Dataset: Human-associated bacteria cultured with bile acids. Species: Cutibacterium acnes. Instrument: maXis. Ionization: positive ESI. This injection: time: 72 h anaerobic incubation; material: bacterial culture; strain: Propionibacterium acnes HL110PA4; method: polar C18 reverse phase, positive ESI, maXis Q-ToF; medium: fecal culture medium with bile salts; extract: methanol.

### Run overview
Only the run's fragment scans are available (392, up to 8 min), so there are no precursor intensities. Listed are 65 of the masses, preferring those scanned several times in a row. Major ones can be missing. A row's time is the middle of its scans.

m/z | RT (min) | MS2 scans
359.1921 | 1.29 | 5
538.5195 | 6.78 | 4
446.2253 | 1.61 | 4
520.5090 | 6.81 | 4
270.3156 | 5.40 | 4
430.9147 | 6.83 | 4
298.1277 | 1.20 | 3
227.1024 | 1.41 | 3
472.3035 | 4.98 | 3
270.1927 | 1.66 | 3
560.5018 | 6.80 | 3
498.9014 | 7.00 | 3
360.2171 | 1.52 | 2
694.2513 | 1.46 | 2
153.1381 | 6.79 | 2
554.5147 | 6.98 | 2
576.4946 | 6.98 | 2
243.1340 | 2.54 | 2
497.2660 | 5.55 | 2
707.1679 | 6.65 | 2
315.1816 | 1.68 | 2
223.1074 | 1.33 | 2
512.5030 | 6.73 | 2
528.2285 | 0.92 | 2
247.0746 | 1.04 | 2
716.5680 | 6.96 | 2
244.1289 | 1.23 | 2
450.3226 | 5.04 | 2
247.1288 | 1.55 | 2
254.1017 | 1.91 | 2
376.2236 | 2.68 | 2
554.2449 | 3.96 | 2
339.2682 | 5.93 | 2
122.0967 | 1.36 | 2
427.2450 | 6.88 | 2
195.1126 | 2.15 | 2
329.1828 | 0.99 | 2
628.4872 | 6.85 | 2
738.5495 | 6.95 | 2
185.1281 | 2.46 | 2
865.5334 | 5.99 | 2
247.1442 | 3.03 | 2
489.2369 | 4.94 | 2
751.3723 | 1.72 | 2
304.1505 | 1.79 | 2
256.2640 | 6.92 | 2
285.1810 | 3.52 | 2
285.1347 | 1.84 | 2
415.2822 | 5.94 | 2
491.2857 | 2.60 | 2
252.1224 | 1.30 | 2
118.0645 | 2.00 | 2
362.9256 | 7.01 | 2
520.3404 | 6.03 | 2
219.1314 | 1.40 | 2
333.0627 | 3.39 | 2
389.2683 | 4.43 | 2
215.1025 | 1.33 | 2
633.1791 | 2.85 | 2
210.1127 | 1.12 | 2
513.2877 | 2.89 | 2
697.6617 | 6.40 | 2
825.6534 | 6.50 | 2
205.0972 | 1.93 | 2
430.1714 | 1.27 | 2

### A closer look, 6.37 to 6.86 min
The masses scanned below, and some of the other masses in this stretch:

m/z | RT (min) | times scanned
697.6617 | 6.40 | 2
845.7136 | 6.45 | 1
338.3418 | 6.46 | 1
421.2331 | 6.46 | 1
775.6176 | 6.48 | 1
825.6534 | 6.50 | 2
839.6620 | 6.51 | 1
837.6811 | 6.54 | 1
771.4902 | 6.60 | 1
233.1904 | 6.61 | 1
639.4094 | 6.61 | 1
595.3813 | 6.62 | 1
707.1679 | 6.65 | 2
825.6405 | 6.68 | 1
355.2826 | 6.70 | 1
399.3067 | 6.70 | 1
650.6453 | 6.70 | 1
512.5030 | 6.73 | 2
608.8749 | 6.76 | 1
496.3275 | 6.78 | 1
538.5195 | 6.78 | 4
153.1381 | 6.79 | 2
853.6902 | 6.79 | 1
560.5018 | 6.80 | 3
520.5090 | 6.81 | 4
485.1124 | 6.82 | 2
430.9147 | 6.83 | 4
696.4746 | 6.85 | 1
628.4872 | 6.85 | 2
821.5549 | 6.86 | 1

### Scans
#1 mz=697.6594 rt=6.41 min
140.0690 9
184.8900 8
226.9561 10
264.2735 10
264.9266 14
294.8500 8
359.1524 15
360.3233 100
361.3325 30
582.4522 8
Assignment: The ion is C44H86N2NaO2+. A better scan would help confirm this. (p = 0.94).
Peak assignments:
- 360.3233 = C22H43NNaO+

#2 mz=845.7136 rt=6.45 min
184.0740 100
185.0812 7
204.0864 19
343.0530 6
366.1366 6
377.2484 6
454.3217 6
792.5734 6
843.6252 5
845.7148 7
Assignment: The ion is C48H98N2O7P+. A better scan would help confirm this. (p = 0.94).
Peak assignments:
- 845.7148 = precursor
- 377.2484 = C26H33O2+
- 185.0812 = C9H13O4+
- 184.0740 = C5H15NO4P+

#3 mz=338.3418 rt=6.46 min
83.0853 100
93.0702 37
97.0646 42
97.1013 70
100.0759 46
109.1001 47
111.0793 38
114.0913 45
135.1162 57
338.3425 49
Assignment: [M+H]+ of C22H43NO. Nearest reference: FA 22:1 amide; the fit is partial. Double-bond position and branching are not determined. Belongs to fatty acid amide.
Peak assignments:
- 338.3425 = precursor
- 135.1162 = C10H15+
- 114.0913 = C6H12NO+
- 109.1001 = C8H13+
- 100.0759 = C5H10NO+
- 97.1013 = C7H13+
- 97.0646 = C6H9O+
- 93.0702 = C7H9+
- 83.0853 = C6H11+

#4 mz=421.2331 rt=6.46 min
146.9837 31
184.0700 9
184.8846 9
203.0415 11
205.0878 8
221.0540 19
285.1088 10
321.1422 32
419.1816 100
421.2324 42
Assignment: The ion is C18H39NaO7P+.

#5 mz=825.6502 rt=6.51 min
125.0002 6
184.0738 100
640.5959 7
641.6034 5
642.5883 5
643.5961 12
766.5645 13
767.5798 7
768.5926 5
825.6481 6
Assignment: Tentative composition C47H90N2O7P+. (p = 0.76).
Peak assignments:
- 825.6481 = precursor
- 184.0738 = C5H15NO4P+
- 125.0002 = C2H6O4P+

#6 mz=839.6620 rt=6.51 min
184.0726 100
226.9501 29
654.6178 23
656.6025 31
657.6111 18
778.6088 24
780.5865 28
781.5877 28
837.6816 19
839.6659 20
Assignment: Ion C48H92N2O7P+, likely [M+NH4]+ of C48H88NO7P; structure open. (p = 0.72).
Peak assignments:
- 839.6659 = precursor
- 781.5877 = C44H82N2O7P+ (loss of C4H10)
- 780.5865 = C45H83NO7P+ (loss of C3H9N)
- 778.6088 = C46H85NO6P+ (loss of C2H7NO)
- 654.6178 = C44H80NO2+
- 184.0726 = C5H15NO4P+

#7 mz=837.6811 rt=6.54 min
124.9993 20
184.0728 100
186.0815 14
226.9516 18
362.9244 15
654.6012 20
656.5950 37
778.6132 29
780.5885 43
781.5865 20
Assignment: A weak lead: SM 44:4;O2, C49H93N2O6P, [M+H]+. (p = 0.59).
Peak assignments:
- 778.6132 = C46H85NO6P+ (loss of C3H9N)
- 656.5950 = C43H78NO3+
- 184.0728 = C5H15NO4P+
- 124.9993 = C2H6O4P+

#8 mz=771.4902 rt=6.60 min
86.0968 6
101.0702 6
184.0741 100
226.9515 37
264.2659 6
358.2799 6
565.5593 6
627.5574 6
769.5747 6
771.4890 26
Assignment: A weak lead: PS 34:5, C40H68NO10P, [M+NH4]+. (p = 0.59).
Peak assignments:
- 771.4890 = precursor
- 184.0741 = C5H15NO4P+
- 101.0702 = C4H9N2O+
- 86.0968 = C5H12N+

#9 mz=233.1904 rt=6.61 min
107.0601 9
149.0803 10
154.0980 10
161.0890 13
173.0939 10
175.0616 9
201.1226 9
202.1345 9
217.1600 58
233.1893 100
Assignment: The ion is C16H25O+. A better scan would help confirm this.

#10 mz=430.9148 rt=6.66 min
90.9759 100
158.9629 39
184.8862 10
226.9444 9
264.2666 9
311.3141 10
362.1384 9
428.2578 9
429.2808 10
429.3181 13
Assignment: Likely salt cluster ion. A better scan would help confirm this. (p = 0.72)

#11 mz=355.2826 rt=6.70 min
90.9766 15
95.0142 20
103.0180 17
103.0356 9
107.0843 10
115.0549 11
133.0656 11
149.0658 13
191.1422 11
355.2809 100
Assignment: By mass alone: 115.0549 C9H7+.

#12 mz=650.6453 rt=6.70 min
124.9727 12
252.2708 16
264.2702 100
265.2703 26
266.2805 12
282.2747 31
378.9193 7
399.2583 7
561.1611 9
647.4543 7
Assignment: Tentative composition C42H84NO3+.

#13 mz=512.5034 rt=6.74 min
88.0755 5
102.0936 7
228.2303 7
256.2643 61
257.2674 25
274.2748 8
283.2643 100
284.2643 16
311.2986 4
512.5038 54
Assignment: The ion is C32H66NO3+. A better scan would help confirm this. (p = 0.94).
Peak assignments:
- 512.5038 = precursor
- 283.2643 = C18H35O2+
- 274.2748 = C16H36NO2+
- 256.2643 = C16H34NO+
- 88.0755 = C4H10NO+

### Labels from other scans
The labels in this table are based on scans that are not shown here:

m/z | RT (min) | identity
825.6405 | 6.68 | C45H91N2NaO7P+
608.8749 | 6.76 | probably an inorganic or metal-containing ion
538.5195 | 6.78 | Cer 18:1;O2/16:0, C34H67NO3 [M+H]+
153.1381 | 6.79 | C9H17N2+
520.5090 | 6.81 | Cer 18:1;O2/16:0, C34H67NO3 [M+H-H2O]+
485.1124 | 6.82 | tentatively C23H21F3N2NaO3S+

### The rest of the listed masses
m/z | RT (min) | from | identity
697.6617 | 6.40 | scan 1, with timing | probably [2M+Na]+ of the molecule that gives 338.3418 (tentatively FA 22:1 amide or an isomer), usually a lab contaminant
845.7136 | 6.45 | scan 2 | probably C48H98N2O7P+
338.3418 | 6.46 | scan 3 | tentatively FA 22:1 amide or an isomer, C22H43NO [M+H]+, usually a lab contaminant
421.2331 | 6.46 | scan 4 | probably C18H39NaO7P+
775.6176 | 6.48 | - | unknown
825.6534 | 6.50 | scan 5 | tentatively C47H90N2O7P+
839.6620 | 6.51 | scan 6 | probably C48H88NO7P [M+NH4]+
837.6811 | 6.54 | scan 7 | tentatively SM 44:4;O2, C49H93N2O6P [M+H]+
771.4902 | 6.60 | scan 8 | tentatively PS 34:5, C40H68NO10P [M+NH4]+
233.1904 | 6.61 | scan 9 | probably C16H25O+
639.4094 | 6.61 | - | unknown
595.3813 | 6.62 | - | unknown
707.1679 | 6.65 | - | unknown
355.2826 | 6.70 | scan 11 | unknown
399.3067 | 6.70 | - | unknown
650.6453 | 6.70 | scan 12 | tentatively C42H84NO3+
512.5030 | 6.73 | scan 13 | probably C32H66NO3+
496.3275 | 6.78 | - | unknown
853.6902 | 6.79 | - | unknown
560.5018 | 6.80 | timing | probably [M+Na]+ of the molecule that gives 538.5195 (Cer 18:1;O2/16:0)
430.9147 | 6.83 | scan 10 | probably a salt cluster ion
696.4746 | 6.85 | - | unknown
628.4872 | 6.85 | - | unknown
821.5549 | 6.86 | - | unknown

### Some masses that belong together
- At 6.46 min, 2 masses probably come from one molecule, tentatively FA 22:1 amide or an isomer (C22H43NO), usually a lab contaminant: 338.3418 [M+H]+ and 697.6617 [2M+Na]+.
- At 6.78 min, 2 masses probably come from one molecule, Cer 18:1;O2/16:0 (C34H67NO3): 538.5195 [M+H]+ and 560.5018 [M+Na]+.